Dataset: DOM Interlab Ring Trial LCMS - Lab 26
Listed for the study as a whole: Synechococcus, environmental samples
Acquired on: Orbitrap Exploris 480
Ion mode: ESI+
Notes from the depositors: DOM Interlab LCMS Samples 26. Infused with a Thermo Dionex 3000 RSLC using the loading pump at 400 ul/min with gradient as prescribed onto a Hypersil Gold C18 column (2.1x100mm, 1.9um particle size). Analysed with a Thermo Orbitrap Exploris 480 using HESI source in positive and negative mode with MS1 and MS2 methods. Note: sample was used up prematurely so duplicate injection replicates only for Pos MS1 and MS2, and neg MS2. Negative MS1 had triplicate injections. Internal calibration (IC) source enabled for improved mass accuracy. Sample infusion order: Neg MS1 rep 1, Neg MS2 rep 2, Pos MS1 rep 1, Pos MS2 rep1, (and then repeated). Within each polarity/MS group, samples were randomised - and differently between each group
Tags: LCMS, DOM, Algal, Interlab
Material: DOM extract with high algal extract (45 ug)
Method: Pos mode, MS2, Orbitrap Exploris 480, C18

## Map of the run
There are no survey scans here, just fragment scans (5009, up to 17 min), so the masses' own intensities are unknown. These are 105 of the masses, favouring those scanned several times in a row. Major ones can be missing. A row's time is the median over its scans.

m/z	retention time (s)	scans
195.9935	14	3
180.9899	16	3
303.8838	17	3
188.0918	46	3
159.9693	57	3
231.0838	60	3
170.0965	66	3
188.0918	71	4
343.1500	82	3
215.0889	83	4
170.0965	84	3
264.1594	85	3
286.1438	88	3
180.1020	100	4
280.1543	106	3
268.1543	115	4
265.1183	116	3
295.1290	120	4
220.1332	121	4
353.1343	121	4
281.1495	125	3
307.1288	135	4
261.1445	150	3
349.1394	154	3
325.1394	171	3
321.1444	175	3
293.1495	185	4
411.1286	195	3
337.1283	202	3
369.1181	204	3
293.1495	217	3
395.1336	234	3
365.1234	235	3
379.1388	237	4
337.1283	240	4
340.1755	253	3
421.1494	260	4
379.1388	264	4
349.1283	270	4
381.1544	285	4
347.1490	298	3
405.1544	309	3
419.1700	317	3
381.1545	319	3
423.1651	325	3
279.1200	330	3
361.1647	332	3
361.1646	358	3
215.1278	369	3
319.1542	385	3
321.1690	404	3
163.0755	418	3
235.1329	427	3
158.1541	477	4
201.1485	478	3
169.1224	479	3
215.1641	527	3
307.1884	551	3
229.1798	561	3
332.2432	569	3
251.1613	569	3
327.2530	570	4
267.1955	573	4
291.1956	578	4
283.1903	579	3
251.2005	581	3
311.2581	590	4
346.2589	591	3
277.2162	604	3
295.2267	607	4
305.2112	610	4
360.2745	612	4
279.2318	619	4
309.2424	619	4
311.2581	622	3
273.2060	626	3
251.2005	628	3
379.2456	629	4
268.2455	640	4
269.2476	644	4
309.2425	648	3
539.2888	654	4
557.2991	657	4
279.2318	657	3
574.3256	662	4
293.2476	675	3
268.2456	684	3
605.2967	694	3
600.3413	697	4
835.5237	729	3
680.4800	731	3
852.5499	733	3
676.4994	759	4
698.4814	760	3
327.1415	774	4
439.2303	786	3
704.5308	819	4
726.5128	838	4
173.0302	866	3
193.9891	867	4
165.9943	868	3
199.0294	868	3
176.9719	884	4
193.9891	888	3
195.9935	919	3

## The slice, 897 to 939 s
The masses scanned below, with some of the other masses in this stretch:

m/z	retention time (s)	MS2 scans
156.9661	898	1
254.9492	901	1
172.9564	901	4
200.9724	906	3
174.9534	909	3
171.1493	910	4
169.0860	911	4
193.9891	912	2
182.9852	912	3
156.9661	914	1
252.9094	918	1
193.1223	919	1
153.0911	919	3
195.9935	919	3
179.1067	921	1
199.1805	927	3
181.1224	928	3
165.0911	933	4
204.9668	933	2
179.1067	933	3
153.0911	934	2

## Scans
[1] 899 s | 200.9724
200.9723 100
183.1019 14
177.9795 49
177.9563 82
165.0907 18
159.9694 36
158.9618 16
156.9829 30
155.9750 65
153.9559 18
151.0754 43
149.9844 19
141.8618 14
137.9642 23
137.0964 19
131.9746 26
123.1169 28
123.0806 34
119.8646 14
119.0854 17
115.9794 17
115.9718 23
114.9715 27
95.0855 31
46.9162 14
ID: Likely inorganic or metal-containing ion. (p = 0.80)

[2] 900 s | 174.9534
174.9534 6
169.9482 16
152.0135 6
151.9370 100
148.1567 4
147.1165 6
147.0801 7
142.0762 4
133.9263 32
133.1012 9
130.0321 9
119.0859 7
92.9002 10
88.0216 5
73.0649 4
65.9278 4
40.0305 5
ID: Likely inorganic or metal-containing ion. (p = 0.80)

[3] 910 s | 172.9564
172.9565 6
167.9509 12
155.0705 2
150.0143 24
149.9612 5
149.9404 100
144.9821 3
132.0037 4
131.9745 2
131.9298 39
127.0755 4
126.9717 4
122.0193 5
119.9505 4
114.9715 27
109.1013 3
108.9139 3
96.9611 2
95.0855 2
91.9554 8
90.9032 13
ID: Likely inorganic or metal-containing ion. (p = 0.80)

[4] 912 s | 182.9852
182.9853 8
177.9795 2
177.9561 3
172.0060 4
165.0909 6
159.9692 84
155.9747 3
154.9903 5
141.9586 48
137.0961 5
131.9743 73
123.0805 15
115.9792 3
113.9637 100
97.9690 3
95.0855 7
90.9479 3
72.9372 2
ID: Likely inorganic or metal-containing ion. A better scan would help confirm this. (p = 0.78)

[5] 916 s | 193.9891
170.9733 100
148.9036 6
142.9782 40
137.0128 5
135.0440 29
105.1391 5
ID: Likely inorganic or metal-containing ion. (p = 0.80)

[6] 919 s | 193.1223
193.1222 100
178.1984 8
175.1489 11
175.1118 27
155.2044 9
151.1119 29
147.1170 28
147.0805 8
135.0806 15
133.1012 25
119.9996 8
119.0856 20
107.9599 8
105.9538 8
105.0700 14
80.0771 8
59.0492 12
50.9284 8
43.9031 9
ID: Composition C12H17O2+; not identified further. (p = 1.00).
Fragment ions:
- 59.0492 = C3H7O+
- 105.0700 = C8H9+ (loss of C4H8O2)
- 119.0856 = C9H11+ (loss of C3H6O2)
- 133.1012 = C10H13+ (loss of C2H4O2)
- 135.0806 = C9H11O+ (loss of C3H6O)
- 147.0805 = C10H11O+ (loss of C2H6O)
- 147.1170 = C11H15+ (loss of CH2O2)
- 151.1119 = C10H15O+ (loss of C2H2O)
- 175.1118 = C12H15O+ (loss of H2O)
- 193.1222 = C12H17O2+ (precursor)

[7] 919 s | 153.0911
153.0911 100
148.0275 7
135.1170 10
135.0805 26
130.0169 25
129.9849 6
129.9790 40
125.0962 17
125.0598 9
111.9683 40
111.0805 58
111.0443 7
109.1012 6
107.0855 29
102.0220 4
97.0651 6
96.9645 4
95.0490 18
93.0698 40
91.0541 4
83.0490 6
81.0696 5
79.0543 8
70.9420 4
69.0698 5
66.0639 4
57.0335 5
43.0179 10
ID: Composition C9H13O2+; not identified further. (p = 0.94).
Fragment ions:
- 43.0179 = C2H3O+
- 57.0335 = C3H5O+ (loss of C6H8O)
- 69.0698 = C5H9+ (loss of C4H4O2)
- 79.0543 = C6H7+ (loss of C3H6O2)
- 81.0696 = C6H9+ (loss of C3H4O2)
- 83.0490 = C5H7O+ (loss of C4H6O)
- 91.0541 = C7H7+ (loss of C2H6O2)
- 93.0698 = C7H9+ (loss of C2H4O2)
- 95.0490 = C6H7O+ (loss of C3H6O)
- 97.0651 = C6H9O+ (loss of C3H4O)
- 107.0855 = C8H11+ (loss of CH2O2)
- 109.1012 = C8H13+ (loss of CO2)
- 111.0443 = C6H7O2+ (loss of C3H6)
- 111.0805 = C7H11O+ (loss of C2H2O)
- 125.0598 = C7H9O2+ (loss of C2H4)
- 125.0962 = C8H13O+ (loss of CO)
- 135.0805 = C9H11O+ (loss of H2O)
- 153.0911 = C9H13O2+ (precursor)

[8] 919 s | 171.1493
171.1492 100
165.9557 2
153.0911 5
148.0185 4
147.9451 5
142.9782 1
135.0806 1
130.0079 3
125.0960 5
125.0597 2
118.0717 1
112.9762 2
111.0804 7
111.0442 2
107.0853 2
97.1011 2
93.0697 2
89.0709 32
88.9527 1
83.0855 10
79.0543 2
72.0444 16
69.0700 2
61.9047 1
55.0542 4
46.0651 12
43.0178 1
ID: C9H19N2O+; most likely C9H18N2O as [M+H]+. No structure assigned. (p = 0.98).
Chance of each structure for C9H18N2O [M+H]+:
- 3-Cyclohexyl-1,1-dimethylurea, CN(C)C(=O)NC1CCCCC1 0.45
- not listed 0.55
Fragment ions:
- 43.0178 = C2H3O+
- 46.0651 = C2H8N+
- 55.0542 = C4H7+
- 69.0700 = C5H9+
- 72.0444 = C3H6NO+ (loss of C6H13N)
- 79.0543 = C6H7+
- 83.0855 = C6H11+ (loss of C3H8N2O)
- 89.0709 = C3H9N2O+ (loss of C6H10)
- 93.0697 = C7H9+
- 97.1011 = C7H13+ (loss of C2H6N2O)
- 107.0853 = C8H11+
- 111.0804 = C7H11O+ (loss of C2H8N2)
- 125.0960 = C8H13O+ (loss of CH6N2)
- 171.1492 = C9H19N2O+ (precursor)

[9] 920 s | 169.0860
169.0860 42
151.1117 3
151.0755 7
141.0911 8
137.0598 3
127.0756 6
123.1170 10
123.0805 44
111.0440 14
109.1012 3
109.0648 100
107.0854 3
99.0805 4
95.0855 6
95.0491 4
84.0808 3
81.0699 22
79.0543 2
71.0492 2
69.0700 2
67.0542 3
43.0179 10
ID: Composition C9H13O3+; not identified further. (p = 1.00).
Fragment ions:
- 43.0179 = C2H3O+
- 81.0699 = C6H9+ (loss of C3H4O3)
- 95.0491 = C6H7O+ (loss of C3H6O2)
- 95.0855 = C7H11+ (loss of C2H2O3)
- 109.0648 = C7H9O+ (loss of C2H4O2)
- 111.0440 = C6H7O2+ (loss of C3H6O)
- 127.0756 = C7H11O2+ (loss of C2H2O)
- 141.0911 = C8H13O2+ (loss of CO)
- 151.0755 = C9H11O2+ (loss of H2O)
- 169.0860 = C9H13O3+ (precursor)

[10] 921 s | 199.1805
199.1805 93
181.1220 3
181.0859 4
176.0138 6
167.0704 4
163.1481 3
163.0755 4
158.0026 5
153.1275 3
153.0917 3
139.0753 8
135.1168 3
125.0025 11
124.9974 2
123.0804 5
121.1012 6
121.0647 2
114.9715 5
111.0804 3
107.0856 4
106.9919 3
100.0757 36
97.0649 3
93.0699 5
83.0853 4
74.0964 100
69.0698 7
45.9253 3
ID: C11H23N2O+; most likely C11H22N2O as [M+H]+. No structure assigned. (p = 0.94). Likely class: Organic carbonic acids and derivatives.
Chance of each structure for C11H22N2O [M+H]+:
- 3-cyclohexyl-1,1-diethylurea, CCN(CC)C(=O)NC1CCCCC1 0.31
- not listed 0.69
Fragment ions:
- 69.0698 = C5H9+
- 74.0964 = C4H12N+
- 83.0853 = C6H11+
- 93.0699 = C7H9+
- 100.0757 = C5H10NO+ (loss of C6H13N)
- 107.0856 = C8H11+
- 199.1805 = C11H23N2O+ (precursor)

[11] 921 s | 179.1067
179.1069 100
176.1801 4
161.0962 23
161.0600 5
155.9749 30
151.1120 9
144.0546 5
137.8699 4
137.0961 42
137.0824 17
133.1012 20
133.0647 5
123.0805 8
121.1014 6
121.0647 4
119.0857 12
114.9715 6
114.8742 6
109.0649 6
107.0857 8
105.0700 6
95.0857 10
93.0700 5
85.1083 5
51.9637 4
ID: Composition C11H15O2+; not identified further. (p = 0.99).
Fragment ions:
- 93.0700 = C7H9+ (loss of C4H6O2)
- 95.0857 = C7H11+ (loss of C4H4O2)
- 105.0700 = C8H9+ (loss of C3H6O2)
- 107.0857 = C8H11+ (loss of C3H4O2)
- 109.0649 = C7H9O+ (loss of C4H6O)
- 119.0857 = C9H11+ (loss of C2H4O2)
- 121.0647 = C8H9O+ (loss of C3H6O)
- 133.0647 = C9H9O+ (loss of C2H6O)
- 133.1012 = C10H13+ (loss of CH2O2)
- 137.0961 = C9H13O+ (loss of C2H2O)
- 151.1120 = C10H15O+ (loss of CO)
- 161.0962 = C11H13O+ (loss of H2O)
- 179.1069 = C11H15O2+ (precursor)

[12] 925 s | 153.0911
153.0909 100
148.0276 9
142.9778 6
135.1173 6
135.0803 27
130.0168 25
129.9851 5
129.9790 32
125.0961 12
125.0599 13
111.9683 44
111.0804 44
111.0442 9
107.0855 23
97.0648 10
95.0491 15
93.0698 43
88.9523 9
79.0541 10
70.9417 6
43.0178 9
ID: Composition C9H13O2+; not identified further. (p = 0.94).
Fragment ions:
- 43.0178 = C2H3O+
- 79.0541 = C6H7+ (loss of C3H6O2)
- 93.0698 = C7H9+ (loss of C2H4O2)
- 95.0491 = C6H7O+ (loss of C3H6O)
- 97.0648 = C6H9O+ (loss of C3H4O)
- 107.0855 = C8H11+ (loss of CH2O2)
- 111.0442 = C6H7O2+ (loss of C3H6)
- 111.0804 = C7H11O+ (loss of C2H2O)
- 125.0599 = C7H9O2+ (loss of C2H4)
- 125.0961 = C8H13O+ (loss of CO)
- 135.0803 = C9H11O+ (loss of H2O)
- 153.0909 = C9H13O2+ (precursor)

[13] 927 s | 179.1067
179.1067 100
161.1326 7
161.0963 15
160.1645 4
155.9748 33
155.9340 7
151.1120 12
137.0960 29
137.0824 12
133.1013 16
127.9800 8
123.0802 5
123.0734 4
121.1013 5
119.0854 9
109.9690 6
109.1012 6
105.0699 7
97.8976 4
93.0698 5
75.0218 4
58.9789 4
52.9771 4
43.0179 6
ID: Composition C11H15O2+; not identified further. (p = 1.00).
Fragment ions:
- 43.0179 = C2H3O+
- 93.0698 = C7H9+ (loss of C4H6O2)
- 105.0699 = C8H9+ (loss of C3H6O2)
- 109.1012 = C8H13+ (loss of C3H2O2)
- 119.0854 = C9H11+ (loss of C2H4O2)
- 133.1013 = C10H13+ (loss of CH2O2)
- 137.0960 = C9H13O+ (loss of C2H2O)
- 151.1120 = C10H15O+ (loss of CO)
- 161.0963 = C11H13O+ (loss of H2O)
- 179.1067 = C11H15O2+ (precursor)

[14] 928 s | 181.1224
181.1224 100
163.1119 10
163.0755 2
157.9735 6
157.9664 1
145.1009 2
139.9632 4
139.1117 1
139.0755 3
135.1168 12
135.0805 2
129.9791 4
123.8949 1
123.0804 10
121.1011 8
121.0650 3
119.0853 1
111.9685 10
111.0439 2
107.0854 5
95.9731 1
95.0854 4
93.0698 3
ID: Composition C11H17O2+; not identified further. (p = 1.00).
Chance of each structure for C11H16O2 [M+H]+:
- Dihydroactinidiolide, CC1(C)CCCC2(C)OC(=O)C=C12 0.34
- not listed 0.66
Fragment ions:
- 93.0698 = C7H9+ (loss of C4H8O2)
- 95.0854 = C7H11+ (loss of C4H6O2)
- 107.0854 = C8H11+ (loss of C3H6O2)
- 111.0439 = C6H7O2+ (loss of C5H10)
- 119.0853 = C9H11+ (loss of C2H6O2)
- 121.0650 = C8H9O+ (loss of C3H8O)
- 135.0805 = C9H11O+ (loss of C2H6O)
- 135.1168 = C10H15+ (loss of CH2O2)
- 139.0755 = C8H11O2+ (loss of C3H6)
- 139.1117 = C9H15O+ (loss of C2H2O)
- 145.1009 = C11H13+ (loss of 2 H2O)
- 163.1119 = C11H15O+ (loss of H2O)
- 181.1224 = C11H17O2+ (precursor)

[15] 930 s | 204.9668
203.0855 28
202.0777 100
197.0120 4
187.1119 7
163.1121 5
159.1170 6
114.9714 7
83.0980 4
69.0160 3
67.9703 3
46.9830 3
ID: Formula: undetermined. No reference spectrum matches.

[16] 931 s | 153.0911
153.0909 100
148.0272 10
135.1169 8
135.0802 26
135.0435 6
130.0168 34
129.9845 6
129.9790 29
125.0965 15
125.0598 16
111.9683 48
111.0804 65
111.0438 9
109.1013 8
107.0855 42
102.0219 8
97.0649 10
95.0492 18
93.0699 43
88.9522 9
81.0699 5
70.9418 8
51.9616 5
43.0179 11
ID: Composition C9H13O2+; not identified further. (p = 0.94).
Fragment ions:
- 43.0179 = C2H3O+
- 81.0699 = C6H9+ (loss of C3H4O2)
- 93.0699 = C7H9+ (loss of C2H4O2)
- 95.0492 = C6H7O+ (loss of C3H6O)
- 97.0649 = C6H9O+ (loss of C3H4O)
- 107.0855 = C8H11+ (loss of CH2O2)
- 109.1013 = C8H13+ (loss of CO2)
- 111.0438 = C6H7O2+ (loss of C3H6)
- 111.0804 = C7H11O+ (loss of C2H2O)
- 125.0598 = C7H9O2+ (loss of C2H4)
- 125.0965 = C8H13O+ (loss of CO)
- 135.0802 = C9H11O+ (loss of H2O)
- 153.0909 = C9H13O2+ (precursor)

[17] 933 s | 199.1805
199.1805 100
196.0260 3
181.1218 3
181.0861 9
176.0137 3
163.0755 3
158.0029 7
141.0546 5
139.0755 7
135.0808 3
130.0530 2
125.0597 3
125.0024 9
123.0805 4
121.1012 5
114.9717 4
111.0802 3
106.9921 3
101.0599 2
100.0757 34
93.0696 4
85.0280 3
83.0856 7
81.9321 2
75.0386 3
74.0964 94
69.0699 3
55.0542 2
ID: C11H23N2O+; most likely C11H22N2O as [M+H]+. No structure assigned. (p = 0.95).
Chance of each structure for C11H22N2O [M+H]+:
- 3-cyclohexyl-1,1-diethylurea, CCN(CC)C(=O)NC1CCCCC1 0.24
- 3-(cyclopentylmethyl)-1,1-diethylurea, CCN(CC)C(=O)NCC1CCCC1 0.06
- not listed 0.70
Fragment ions:
- 74.0964 = C4H12N+
- 83.0856 = C6H11+
- 93.0696 = C7H9+
- 100.0757 = C5H10NO+ (loss of C6H13N)
- 199.1805 = C11H23N2O+ (precursor)

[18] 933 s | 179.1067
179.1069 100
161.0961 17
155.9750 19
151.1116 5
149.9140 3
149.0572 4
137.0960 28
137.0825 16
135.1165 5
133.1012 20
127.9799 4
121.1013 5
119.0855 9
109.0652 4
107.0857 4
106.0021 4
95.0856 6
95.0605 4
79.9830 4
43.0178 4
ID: Composition C11H15O2+; not identified further. (p = 0.99).
Fragment ions:
- 43.0178 = C2H3O+
- 95.0856 = C7H11+ (loss of C4H4O2)
- 107.0857 = C8H11+ (loss of C3H4O2)
- 109.0652 = C7H9O+ (loss of C4H6O)
- 119.0855 = C9H11+ (loss of C2H4O2)
- 133.1012 = C10H13+ (loss of CH2O2)
- 135.1165 = C10H15+ (loss of CO2)
- 137.0960 = C9H13O+ (loss of C2H2O)
- 151.1116 = C10H15O+ (loss of CO)
- 161.0961 = C11H13O+ (loss of H2O)
- 179.1069 = C11H15O2+ (precursor)

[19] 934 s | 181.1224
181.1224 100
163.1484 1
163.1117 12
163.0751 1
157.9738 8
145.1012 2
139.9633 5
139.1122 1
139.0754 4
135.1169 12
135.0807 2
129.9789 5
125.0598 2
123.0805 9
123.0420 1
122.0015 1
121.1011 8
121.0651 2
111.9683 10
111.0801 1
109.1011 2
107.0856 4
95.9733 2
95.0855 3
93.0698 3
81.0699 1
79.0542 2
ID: Composition C11H17O2+; not identified further. (p = 1.00).
Chance of each structure for C11H16O2 [M+H]+:
- Dihydroactinidiolide, CC1(C)CCCC2(C)OC(=O)C=C12 0.24
- 4-[(Z)-hex-1-enyl]-2-methyl-2H-furan-5-one, CCCCC=CC1=CC(C)OC1=O 0.11
- 5-(but-3-en-1-yl)-3-propylfuran-2(5H)-one, C=CCCC1C=C(CCC)C(=O)O1 0.07
- 7E,10-undecadien-4-olide, C=CCC=CCCC1CCC(=O)O1 0.06
- not listed 0.52
Fragment ions:
- 79.0542 = C6H7+
- 81.0699 = C6H9+
- 93.0698 = C7H9+ (loss of C4H8O2)
- 95.0855 = C7H11+ (loss of C4H6O2)
- 107.0856 = C8H11+ (loss of C3H6O2)
- 109.1011 = C8H13+ (loss of C3H4O2)
- 111.0801 = C7H11O+ (loss of C4H6O)
- 121.0651 = C8H9O+ (loss of C3H8O)
- 125.0598 = C7H9O2+ (loss of C4H8)
- 135.0807 = C9H11O+ (loss of C2H6O)
- 135.1169 = C10H15+ (loss of CH2O2)
- 139.0754 = C8H11O2+ (loss of C3H6)
- 139.1122 = C9H15O+ (loss of C2H2O)
- 145.1012 = C11H13+ (loss of 2 H2O)
- 163.1117 = C11H15O+ (loss of H2O)
- 181.1224 = C11H17O2+ (precursor)

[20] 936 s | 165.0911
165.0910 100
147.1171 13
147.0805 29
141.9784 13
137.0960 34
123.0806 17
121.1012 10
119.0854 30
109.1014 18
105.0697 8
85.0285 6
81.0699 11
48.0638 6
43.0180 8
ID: Composition C10H13O2+; not identified further. (p = 1.00). Likely class: Organooxygen compounds.
Fragment ions:
- 43.0180 = C2H3O+
- 81.0699 = C6H9+ (loss of C4H4O2)
- 85.0285 = C4H5O2+ (loss of C6H8)
- 105.0697 = C8H9+ (loss of C2H4O2)
- 109.1014 = C8H13+ (loss of C2O2)
- 119.0854 = C9H11+ (loss of CH2O2)
- 137.0960 = C9H13O+ (loss of CO)
- 147.0805 = C10H11O+ (loss of H2O)
- 165.0910 = C10H13O2+ (precursor)

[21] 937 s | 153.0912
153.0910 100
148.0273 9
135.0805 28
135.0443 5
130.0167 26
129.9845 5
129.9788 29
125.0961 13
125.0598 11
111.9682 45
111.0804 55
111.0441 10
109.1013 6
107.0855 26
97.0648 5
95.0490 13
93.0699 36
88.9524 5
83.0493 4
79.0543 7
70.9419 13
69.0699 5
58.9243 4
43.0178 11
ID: Composition C9H13O2+; not identified further. (p = 0.94).
Fragment ions:
- 43.0178 = C2H3O+
- 69.0699 = C5H9+ (loss of C4H4O2)
- 79.0543 = C6H7+ (loss of C3H6O2)
- 83.0493 = C5H7O+ (loss of C4H6O)
- 93.0699 = C7H9+ (loss of C2H4O2)
- 95.0490 = C6H7O+ (loss of C3H6O)
- 97.0648 = C6H9O+ (loss of C3H4O)
- 107.0855 = C8H11+ (loss of CH2O2)
- 109.1013 = C8H13+ (loss of CO2)
- 111.0441 = C6H7O2+ (loss of C3H6)
- 111.0804 = C7H11O+ (loss of C2H2O)
- 125.0598 = C7H9O2+ (loss of C2H4)
- 125.0961 = C8H13O+ (loss of CO)
- 135.0805 = C9H11O+ (loss of H2O)
- 153.0910 = C9H13O2+ (precursor)

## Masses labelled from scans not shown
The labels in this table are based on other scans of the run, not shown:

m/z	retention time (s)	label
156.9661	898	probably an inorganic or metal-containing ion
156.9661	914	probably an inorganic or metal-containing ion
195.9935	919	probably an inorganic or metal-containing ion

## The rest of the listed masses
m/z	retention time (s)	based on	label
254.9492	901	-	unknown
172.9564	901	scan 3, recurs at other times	probably an inorganic or metal-containing ion (perhaps background, or a peak's tail)
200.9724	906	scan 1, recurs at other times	probably an inorganic or metal-containing ion (perhaps background, or a peak's tail)
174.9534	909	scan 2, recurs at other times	probably an inorganic or metal-containing ion (perhaps background, or a peak's tail)
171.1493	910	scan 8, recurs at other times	probably C9H18N2O [M+H]+ (perhaps background, or a peak's tail)
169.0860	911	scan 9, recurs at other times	C9H13O3+ (perhaps background, or a peak's tail)
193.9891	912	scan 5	probably an inorganic or metal-containing ion
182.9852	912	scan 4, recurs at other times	probably an inorganic or metal-containing ion (perhaps background, or a peak's tail)
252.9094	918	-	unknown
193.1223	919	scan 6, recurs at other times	C12H17O2+ (perhaps background, or a peak's tail)
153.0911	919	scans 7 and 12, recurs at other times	C9H13O2+ (perhaps background, or a peak's tail)
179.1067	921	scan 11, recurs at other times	C11H15O2+ (perhaps background, or a peak's tail)
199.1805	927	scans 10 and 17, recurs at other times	probably C11H22N2O [M+H]+ (perhaps background, or a peak's tail)
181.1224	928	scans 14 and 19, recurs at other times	C11H17O2+ (perhaps background, or a peak's tail)
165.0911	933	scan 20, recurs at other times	C10H13O2+ (perhaps background, or a peak's tail)
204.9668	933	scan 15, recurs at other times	unknown (perhaps background, or a peak's tail)
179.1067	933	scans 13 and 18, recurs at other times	C11H15O2+ (perhaps background, or a peak's tail)
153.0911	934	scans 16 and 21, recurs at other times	C9H13O2+ (perhaps background, or a peak's tail)